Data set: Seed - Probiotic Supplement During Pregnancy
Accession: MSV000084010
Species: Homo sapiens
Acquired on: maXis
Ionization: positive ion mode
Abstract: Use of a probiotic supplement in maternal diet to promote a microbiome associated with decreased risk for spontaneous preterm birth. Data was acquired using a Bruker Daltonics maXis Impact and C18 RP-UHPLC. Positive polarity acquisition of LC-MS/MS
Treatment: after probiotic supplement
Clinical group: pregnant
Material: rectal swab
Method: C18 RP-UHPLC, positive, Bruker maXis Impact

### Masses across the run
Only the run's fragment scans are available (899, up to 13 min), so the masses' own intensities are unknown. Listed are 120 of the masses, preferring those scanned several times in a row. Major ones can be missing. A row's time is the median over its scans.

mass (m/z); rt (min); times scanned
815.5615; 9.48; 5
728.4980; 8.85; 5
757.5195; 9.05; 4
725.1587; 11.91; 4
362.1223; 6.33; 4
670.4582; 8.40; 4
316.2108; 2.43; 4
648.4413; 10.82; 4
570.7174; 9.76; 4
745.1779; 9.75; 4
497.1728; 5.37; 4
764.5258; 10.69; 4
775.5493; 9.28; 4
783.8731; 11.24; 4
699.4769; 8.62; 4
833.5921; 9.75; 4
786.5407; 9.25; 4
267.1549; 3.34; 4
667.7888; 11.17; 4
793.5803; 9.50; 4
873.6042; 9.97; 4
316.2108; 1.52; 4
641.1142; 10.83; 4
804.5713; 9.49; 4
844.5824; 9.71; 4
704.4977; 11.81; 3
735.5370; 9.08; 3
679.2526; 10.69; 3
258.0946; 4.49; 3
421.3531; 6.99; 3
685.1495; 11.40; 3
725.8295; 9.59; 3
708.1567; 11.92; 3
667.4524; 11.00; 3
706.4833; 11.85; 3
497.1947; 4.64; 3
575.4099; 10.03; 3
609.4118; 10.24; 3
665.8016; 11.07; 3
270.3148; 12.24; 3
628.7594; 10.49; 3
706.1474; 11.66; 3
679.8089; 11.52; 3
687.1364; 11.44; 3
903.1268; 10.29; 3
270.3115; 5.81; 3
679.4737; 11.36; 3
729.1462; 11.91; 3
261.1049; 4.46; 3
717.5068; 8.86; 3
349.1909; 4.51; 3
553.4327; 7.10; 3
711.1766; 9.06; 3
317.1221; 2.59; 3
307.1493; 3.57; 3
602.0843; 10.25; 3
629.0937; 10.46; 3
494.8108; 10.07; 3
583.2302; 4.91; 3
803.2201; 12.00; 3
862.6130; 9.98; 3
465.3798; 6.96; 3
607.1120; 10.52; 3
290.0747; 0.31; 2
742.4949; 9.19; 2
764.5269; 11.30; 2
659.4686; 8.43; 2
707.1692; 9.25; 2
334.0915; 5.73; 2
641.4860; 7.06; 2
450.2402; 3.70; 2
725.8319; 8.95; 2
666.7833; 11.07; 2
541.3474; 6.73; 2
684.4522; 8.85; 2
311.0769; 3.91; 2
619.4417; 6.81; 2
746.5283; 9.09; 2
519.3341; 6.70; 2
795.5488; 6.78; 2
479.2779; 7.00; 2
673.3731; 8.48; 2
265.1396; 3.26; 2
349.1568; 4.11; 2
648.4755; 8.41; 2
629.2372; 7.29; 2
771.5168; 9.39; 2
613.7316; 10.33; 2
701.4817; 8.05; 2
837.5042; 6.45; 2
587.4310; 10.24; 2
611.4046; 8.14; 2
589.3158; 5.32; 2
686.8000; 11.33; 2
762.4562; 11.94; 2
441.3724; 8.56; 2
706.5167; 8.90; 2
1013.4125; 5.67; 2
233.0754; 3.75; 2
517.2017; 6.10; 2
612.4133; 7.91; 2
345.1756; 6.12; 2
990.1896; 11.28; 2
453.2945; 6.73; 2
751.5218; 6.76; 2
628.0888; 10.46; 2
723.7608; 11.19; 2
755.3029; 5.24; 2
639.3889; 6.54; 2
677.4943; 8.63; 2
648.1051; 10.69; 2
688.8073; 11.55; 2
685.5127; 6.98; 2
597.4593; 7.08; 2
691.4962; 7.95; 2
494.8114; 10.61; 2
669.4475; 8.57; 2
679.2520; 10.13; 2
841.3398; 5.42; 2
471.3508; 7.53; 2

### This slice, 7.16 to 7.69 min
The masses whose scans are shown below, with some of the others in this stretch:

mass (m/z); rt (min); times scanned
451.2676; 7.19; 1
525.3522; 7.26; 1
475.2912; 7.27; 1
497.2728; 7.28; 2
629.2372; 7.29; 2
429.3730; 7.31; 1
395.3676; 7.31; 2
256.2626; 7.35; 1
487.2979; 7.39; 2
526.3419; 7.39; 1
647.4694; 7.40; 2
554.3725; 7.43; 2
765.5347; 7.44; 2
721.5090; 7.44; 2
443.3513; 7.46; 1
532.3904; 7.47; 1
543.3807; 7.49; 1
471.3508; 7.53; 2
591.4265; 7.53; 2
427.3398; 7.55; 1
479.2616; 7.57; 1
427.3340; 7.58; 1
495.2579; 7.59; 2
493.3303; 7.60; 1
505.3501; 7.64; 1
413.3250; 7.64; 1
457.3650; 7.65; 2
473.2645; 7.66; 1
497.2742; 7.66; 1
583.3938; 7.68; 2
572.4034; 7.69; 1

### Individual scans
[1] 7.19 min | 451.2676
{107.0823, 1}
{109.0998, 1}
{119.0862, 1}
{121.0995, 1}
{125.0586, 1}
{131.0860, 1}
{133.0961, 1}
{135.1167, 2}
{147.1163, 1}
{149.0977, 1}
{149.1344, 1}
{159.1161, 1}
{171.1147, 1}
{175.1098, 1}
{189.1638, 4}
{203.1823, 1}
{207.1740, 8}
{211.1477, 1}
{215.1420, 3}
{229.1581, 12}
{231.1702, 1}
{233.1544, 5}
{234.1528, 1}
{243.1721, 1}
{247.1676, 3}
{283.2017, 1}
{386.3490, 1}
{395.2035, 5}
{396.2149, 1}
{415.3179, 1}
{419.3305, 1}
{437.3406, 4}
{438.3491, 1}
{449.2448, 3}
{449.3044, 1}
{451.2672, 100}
Losses from the precursor: C4H8 to 395.2035. Small ions: 149.1344 C11H17+, 133.0961 C5H13N2O2+.

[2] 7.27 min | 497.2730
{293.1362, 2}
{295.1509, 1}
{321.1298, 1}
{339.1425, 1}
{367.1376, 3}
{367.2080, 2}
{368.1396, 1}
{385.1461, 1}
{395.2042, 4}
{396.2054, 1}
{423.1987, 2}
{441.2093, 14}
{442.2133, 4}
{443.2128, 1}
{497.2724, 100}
C24H42NaO9+; most likely C24H42O9 as [M+Na]+. No structure assigned. This ion alone may not settle the call. (p = 0.89).
Peak assignments: 497.2724 = precursor; 441.2093 = C20H34NaO9+ (loss of C4H8); 423.1987 = C20H32NaO8+ (loss of C4H10O); 385.1461 = C16H26NaO9+; 367.1376 = C16H24NaO8+; 321.1298 = C15H22NaO6+; 295.1509 = C14H24NaO5+; 293.1362 = C14H22NaO5+

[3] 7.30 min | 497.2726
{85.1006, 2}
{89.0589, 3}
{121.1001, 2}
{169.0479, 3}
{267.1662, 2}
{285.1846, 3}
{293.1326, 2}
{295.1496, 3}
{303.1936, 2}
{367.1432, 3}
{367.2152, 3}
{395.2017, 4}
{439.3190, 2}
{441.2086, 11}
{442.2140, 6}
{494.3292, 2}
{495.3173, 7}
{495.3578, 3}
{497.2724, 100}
C24H42NaO9+; most likely C24H42O9 as [M+Na]+. No structure assigned. This ion alone may not settle the call. (p = 0.89).
Peak assignments: 497.2724 = precursor; 441.2086 = C20H34NaO9+ (loss of C4H8); 395.2017 = C19H32NaO7+; 367.2152 = C20H31O6+; 303.1936 = C17H28NaO3+; 295.1496 = C14H24NaO5+; 285.1846 = C17H26NaO2+; 89.0589 = C4H9O2+; 85.1006 = C6H13+

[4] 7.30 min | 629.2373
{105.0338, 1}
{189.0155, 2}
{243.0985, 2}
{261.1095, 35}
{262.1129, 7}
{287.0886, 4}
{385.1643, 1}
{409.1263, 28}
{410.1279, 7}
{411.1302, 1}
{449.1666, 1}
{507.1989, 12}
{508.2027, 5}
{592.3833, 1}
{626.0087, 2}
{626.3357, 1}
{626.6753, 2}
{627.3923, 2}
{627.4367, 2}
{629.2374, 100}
Ion formula probably C34H38NaO10+. (p = 0.65).
Peak assignments: 629.2374 = precursor; 243.0985 = C13H16NaO3+; 189.0155 = C8H6NaO4+

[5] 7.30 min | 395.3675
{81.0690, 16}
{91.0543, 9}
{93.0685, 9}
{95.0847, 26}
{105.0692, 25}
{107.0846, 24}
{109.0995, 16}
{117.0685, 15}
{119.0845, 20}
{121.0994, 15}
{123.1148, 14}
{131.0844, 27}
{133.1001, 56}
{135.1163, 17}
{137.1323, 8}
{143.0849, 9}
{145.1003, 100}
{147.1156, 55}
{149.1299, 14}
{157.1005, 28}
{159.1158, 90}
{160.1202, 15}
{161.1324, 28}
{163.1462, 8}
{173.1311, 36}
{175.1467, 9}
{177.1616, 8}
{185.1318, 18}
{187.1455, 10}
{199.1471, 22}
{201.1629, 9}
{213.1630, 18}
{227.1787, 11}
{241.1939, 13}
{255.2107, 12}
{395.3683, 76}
Ion formula probably C29H47+. (p = 0.88). Likely class: Steroids and steroid derivatives.
Candidates, with the chance of each: Ikshusterol, CCC(CCC(C)C1CCC2C3C(O)C=C4CC(O)CCC4(C)C3CCC12C)C(C)C as [M+H-2H2O]+: 0.19; Stigmast-4-ene-3,6-diol, CCC(CCC(C)C1CCC2C3CC(O)C4=CC(O)CCC4(C)C3CCC12C)C(C)C as [M+H-2H2O]+: 0.04; CCC(CCC(C)C1CCC2C3C=CC4=CC=CCC4(C)C3CCC12C)C(C)C as [M+H]+: 0.04; not listed: 0.73
Peak assignments: 395.3683 = precursor; 255.2107 = C19H27+; 241.1939 = C18H25+; 227.1787 = C17H23+; 213.1630 = C16H21+; 201.1629 = C15H21+; 199.1471 = C15H19+; 185.1318 = C14H17+; 175.1467 = C13H19+; 173.1311 = C13H17+; 161.1324 = C12H17+; 159.1158 = C12H15+; 157.1005 = C12H13+; 147.1156 = C11H15+; 145.1003 = C11H13+; 143.0849 = C11H11+; 137.1323 = C10H17+; 135.1163 = C10H15+; 133.1001 = C10H13+; 131.0844 = C10H11+; 119.0845 = C9H11+; 117.0685 = C9H9+; 109.0995 = C8H13+; 107.0846 = C8H11+; 105.0692 = C8H9+; 95.0847 = C7H11+; 93.0685 = C7H9+; 91.0543 = C7H7+; 81.0690 = C6H9+

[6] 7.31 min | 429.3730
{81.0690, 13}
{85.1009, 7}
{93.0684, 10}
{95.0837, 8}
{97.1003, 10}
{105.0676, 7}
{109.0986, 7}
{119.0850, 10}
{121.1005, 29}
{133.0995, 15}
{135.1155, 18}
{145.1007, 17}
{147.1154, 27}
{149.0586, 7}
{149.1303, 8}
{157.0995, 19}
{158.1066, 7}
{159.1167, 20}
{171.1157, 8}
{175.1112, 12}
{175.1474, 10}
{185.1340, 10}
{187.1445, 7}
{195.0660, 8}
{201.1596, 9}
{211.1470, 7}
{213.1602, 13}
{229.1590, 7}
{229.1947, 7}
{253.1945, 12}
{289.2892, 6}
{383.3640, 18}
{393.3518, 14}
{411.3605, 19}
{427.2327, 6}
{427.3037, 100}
Ion formula C29H49O2+; adduct and structure open. (p = 0.97).
Peak assignments: 411.3605 = C29H47O+ (loss of H2O); 393.3518 = C29H45+ (loss of 2 H2O); 383.3640 = C28H47+ (loss of CH2O2); 289.2892 = C21H37+; 229.1947 = C17H25+; 229.1590 = C16H21O+; 211.1470 = C16H19+; 185.1340 = C14H17+; 175.1474 = C13H19+; 175.1112 = C12H15O+; 171.1157 = C13H15+; 159.1167 = C12H15+; 157.0995 = C12H13+; 149.0586 = C9H9O2+; 147.1154 = C11H15+; 145.1007 = C11H13+; 135.1155 = C10H15+; 121.1005 = C9H13+; 119.0850 = C9H11+; 97.1003 = C7H13+; 93.0684 = C7H9+; 85.1009 = C6H13+; 81.0690 = C6H9+

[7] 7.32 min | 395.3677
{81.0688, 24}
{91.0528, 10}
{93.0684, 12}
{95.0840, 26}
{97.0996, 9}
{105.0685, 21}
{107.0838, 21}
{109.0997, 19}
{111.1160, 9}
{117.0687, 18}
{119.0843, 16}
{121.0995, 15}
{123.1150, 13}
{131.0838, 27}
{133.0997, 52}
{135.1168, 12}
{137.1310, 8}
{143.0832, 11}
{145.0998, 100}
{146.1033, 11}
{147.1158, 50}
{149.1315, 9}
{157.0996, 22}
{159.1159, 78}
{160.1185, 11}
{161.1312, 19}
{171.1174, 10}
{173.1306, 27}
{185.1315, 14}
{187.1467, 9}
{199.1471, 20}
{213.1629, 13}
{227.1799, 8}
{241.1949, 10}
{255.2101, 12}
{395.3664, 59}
Ion formula probably C29H47+. (p = 0.88). Likely class: Steroids and steroid derivatives.
Candidates, with the chance of each: Ikshusterol, CCC(CCC(C)C1CCC2C3C(O)C=C4CC(O)CCC4(C)C3CCC12C)C(C)C as [M+H-2H2O]+: 0.19; Stigmast-4-ene-3,6-diol, CCC(CCC(C)C1CCC2C3CC(O)C4=CC(O)CCC4(C)C3CCC12C)C(C)C as [M+H-2H2O]+: 0.04; CCC(CCC(C)C1CCC2C3C=CC4=CC=CCC4(C)C3CCC12C)C(C)C as [M+H]+: 0.04; not listed: 0.73
Peak assignments: 395.3664 = precursor; 255.2101 = C19H27+; 241.1949 = C18H25+; 227.1799 = C17H23+; 213.1629 = C16H21+; 199.1471 = C15H19+; 187.1467 = C14H19+; 185.1315 = C14H17+; 171.1174 = C13H15+; 161.1312 = C12H17+; 159.1159 = C12H15+; 157.0996 = C12H13+; 149.1315 = C11H17+; 147.1158 = C11H15+; 145.0998 = C11H13+; 137.1310 = C10H17+; 135.1168 = C10H15+; 133.0997 = C10H13+; 131.0838 = C10H11+; 121.0995 = C9H13+; 119.0843 = C9H11+; 117.0687 = C9H9+; 111.1160 = C8H15+; 109.0997 = C8H13+; 107.0838 = C8H11+; 105.0685 = C8H9+; 97.0996 = C7H13+; 95.0840 = C7H11+; 93.0684 = C7H9+; 91.0528 = C7H7+; 81.0688 = C6H9+

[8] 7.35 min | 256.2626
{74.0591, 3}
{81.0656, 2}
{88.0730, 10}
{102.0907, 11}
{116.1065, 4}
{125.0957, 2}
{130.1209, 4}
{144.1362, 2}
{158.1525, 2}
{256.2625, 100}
Likely amylamine-C11:0, CCCCCCCCCCC(=O)NCCCCC or a close isomer (C16H33NO, [M+H]+). (p = 0.74). Likely class: Fatty Acyls.
Peak assignments: 256.2625 = precursor; 158.1525 = C9H20NO+ (loss of C7H14); 130.1209 = C7H16NO+; 125.0957 = C8H13O+; 116.1065 = C6H14NO+; 102.0907 = C5H12NO+; 74.0591 = C3H8NO+

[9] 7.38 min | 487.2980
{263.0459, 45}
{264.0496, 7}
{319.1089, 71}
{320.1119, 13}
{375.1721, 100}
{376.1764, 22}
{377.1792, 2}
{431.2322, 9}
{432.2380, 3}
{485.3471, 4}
Tentatively CC(C)(C)c1cc2c(c(C(C)(C)C)c1)OP(=O)(O)Oc1c(cc(C(C)(C)C)cc1C(C)(C)C)C2 (C29H43O4P, [M+H]+). (p = 0.58). Likely class: Organic phosphoric acids and derivatives.
Candidates for C29H43O4P [M+H]+, with the chance of each: CC(C)(C)c1cc2c(c(C(C)(C)C)c1)OP(=O)(O)Oc1c(cc(C(C)(C)C)cc1C(C)(C)C)C2: 0.58; not listed: 0.42
Peak assignments: 431.2322 = C25H36O4P+ (loss of C4H8); 375.1721 = C21H28O4P+; 319.1089 = C17H20O4P+; 263.0459 = C13H12O4P+

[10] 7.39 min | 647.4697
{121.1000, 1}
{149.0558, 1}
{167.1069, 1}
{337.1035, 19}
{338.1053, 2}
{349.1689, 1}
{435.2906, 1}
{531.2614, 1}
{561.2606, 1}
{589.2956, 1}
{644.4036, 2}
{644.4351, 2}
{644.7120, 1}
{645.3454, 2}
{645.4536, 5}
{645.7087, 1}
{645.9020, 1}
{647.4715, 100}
Tentative formulas, best first: C35H68O8P+ 0.14.

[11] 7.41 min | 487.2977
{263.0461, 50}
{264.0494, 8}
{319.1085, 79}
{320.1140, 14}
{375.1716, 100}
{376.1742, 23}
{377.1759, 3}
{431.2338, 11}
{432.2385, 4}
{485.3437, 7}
Tentatively CC(C)(C)c1cc2c(c(C(C)(C)C)c1)OP(=O)(O)Oc1c(cc(C(C)(C)C)cc1C(C)(C)C)C2 (C29H43O4P, [M+H]+). (p = 0.58). Likely class: Organic phosphoric acids and derivatives.
Candidates for C29H43O4P [M+H]+, with the chance of each: CC(C)(C)c1cc2c(c(C(C)(C)C)c1)OP(=O)(O)Oc1c(cc(C(C)(C)C)cc1C(C)(C)C)C2: 0.58; not listed: 0.42
Peak assignments: 431.2338 = C25H36O4P+ (loss of C4H8); 375.1716 = C21H28O4P+; 319.1085 = C17H20O4P+; 263.0461 = C13H12O4P+

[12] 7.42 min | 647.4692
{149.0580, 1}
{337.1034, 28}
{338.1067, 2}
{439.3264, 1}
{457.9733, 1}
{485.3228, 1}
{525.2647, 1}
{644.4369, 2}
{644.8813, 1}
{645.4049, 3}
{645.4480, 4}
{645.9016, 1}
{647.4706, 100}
Tentative formulas, best first: C42H63O5+ 0.18.

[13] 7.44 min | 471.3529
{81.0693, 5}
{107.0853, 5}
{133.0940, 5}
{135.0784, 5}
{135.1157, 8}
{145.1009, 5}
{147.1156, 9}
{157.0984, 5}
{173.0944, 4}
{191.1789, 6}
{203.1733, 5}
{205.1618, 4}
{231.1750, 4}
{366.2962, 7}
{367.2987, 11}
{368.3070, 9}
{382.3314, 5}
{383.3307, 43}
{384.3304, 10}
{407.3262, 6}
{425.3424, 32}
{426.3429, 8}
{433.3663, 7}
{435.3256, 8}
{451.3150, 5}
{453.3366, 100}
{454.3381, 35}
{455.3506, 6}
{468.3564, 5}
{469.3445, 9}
C30H47O4+; most likely C30H46O4 as [M+H]+. No structure assigned. (p = 0.81).
Candidates for C30H46O4 [M+H]+, with the chance of each: CC1(C)CCC2(C)CCC3(C)C(=CC4OC(=O)CC5(C)C(C(C)(C)C(=O)O)CCC3(C)C45)C2C1: 0.10; enoxolone, CC1(C(=O)O)CCC2(C)CCC3(C)C(=CC(=O)C4C5(C)CCC(O)C(C)(C)C5CCC43C)C2C1: 0.04; not listed: 0.86
Peak assignments: 453.3366 = C30H45O3+ (loss of H2O); 435.3256 = C30H43O2+ (loss of 2 H2O); 425.3424 = C29H45O2+ (loss of CH2O2); 383.3307 = C27H43O+ (loss of C3H4O3); 367.2987 = C26H39O+; 231.1750 = C16H23O+; 191.1789 = C14H23+; 173.0944 = C12H13O+; 147.1156 = C11H15+; 145.1009 = C11H13+; 135.1157 = C10H15+; 107.0853 = C8H11+; 81.0693 = C6H9+

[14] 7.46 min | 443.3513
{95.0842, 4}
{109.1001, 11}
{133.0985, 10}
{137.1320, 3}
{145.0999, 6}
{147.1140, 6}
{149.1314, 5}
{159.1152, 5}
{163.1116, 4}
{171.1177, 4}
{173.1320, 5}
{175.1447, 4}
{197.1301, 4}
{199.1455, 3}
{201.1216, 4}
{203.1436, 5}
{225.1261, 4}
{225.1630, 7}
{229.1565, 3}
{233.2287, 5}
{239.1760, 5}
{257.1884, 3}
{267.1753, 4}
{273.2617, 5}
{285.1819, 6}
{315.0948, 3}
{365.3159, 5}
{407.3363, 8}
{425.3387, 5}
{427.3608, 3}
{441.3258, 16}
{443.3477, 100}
Ion formula probably C29H47O3+. (p = 0.59).
Peak assignments: 443.3477 = precursor; 425.3387 = C29H45O2+ (loss of H2O); 407.3363 = C29H43O+ (loss of 2 H2O); 257.1884 = C18H25O+; 233.2287 = C17H29+; 229.1565 = C16H21O+; 225.1630 = C17H21+; 225.1261 = C16H17O+; 203.1436 = C14H19O+; 173.1320 = C13H17+; 171.1177 = C13H15+; 163.1116 = C11H15O+; 159.1152 = C12H15+; 149.1314 = C11H17+; 145.0999 = C11H13+; 137.1320 = C10H17+; 109.1001 = C8H13+; 95.0842 = C7H11+

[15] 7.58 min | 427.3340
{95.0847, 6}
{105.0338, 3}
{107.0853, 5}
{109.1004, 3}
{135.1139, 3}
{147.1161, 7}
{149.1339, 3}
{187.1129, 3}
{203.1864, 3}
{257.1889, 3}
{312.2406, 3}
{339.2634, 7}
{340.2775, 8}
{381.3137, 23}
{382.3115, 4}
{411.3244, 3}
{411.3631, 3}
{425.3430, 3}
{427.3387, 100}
Losses from the precursor: CH3NO to 382.3115. Small ions: 149.1339 C11H17+.

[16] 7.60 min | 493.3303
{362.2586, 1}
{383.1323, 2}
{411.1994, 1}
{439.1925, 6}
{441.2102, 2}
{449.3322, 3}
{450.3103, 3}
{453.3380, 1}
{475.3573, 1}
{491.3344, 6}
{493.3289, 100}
Elutes with scan 13, and the two masses fit one molecule, C30H46O4, as [M+H]+ there and [M+Na]+ here. That would make the ion C30H46NaO4+.

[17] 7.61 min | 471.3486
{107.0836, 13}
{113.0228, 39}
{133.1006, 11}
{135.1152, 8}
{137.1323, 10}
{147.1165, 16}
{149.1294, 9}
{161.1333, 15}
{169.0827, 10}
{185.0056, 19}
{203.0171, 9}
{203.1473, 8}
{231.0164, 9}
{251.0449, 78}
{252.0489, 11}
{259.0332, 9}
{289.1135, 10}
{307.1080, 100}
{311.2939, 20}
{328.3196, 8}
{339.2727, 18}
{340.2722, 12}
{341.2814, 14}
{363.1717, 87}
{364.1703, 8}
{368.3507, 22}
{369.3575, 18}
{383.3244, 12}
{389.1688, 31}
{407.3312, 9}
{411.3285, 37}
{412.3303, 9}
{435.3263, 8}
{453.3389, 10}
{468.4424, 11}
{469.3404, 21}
Ion formula probably C30H47O4+. This scan alone may not settle the call.

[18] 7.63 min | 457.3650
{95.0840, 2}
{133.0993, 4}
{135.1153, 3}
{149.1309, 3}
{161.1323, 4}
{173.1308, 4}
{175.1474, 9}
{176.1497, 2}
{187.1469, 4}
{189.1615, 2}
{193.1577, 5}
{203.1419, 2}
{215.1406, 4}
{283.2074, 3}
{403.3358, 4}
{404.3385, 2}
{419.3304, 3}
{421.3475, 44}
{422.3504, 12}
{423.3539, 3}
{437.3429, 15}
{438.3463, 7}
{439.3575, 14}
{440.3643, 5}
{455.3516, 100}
Ion formula probably C30H49O3+. This scan alone may not settle the call.

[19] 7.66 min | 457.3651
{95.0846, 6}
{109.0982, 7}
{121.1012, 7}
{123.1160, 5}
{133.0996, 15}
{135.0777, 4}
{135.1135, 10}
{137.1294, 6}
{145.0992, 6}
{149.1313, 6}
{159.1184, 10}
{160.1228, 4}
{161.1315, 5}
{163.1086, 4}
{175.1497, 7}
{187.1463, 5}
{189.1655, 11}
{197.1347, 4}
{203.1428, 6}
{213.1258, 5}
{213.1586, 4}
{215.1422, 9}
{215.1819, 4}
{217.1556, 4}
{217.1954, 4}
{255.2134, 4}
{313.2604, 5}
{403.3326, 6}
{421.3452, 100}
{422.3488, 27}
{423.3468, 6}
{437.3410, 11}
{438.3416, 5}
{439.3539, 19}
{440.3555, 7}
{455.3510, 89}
Ion formula probably C30H49O3+. This scan alone may not settle the call. (p = 0.78).
Peak assignments: 439.3539 = C30H47O2+ (loss of H2O); 421.3452 = C30H45O+ (loss of 2 H2O); 403.3326 = C30H43+ (loss of 3 H2O); 255.2134 = C19H27+; 215.1422 = C15H19O+; 213.1258 = C15H17O+; 203.1428 = C14H19O+; 197.1347 = C15H17+; 189.1655 = C14H21+; 187.1463 = C14H19+; 175.1497 = C13H19+; 161.1315 = C12H17+; 159.1184 = C12H15+; 149.1313 = C11H17+; 133.0996 = C10H13+; 123.1160 = C9H15+; 121.1012 = C9H13+; 95.0846 = C7H11+

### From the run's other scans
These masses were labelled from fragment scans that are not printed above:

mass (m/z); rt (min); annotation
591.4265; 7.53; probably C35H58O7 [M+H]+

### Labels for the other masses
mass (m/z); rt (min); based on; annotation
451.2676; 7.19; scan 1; not assigned
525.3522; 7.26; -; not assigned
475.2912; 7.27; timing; probably [M+H]+ of the molecule that gives 497.2728 (C24H42O9)
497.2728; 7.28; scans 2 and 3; probably C24H42O9 [M+Na]+
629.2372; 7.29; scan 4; tentatively C34H38NaO10+
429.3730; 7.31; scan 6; C29H49O2+
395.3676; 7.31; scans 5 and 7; tentatively C29H47+
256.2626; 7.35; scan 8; likely amylamine-C11:0 or an isomer, C16H33NO [M+H]+
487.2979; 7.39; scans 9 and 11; tentatively CC(C)(C)c1cc2c(c(C(C)(C)C)c1)OP(=O)(O)Oc1c(cc(C(C)(C)C)cc1C(C)(C)C)C2, C29H43O4P [M+H]+, usually a lab contaminant
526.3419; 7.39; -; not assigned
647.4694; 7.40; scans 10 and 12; not assigned
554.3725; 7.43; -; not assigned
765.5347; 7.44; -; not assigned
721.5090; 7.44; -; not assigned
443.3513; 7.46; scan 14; tentatively C29H47O3+
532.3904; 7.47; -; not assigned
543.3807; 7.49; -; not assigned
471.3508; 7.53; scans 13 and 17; probably C30H46O4 [M+H]+
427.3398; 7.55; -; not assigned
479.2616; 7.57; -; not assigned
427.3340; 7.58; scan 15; not assigned
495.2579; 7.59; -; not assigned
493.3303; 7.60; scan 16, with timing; probably [M+Na]+ of the molecule that gives 471.3508 (C30H46O4)
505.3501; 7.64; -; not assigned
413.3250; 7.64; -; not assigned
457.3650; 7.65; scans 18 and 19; tentatively C30H49O3+
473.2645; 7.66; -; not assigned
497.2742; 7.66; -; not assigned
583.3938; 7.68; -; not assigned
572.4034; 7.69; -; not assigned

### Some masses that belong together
- At 7.28 min, 2 masses probably come from one molecule, C24H42O9: 497.2728 [M+Na]+ and 475.2912 [M+H]+.
- At 7.53 min, 2 masses probably come from one molecule, C30H46O4: 471.3508 [M+H]+ and 493.3303 [M+Na]+.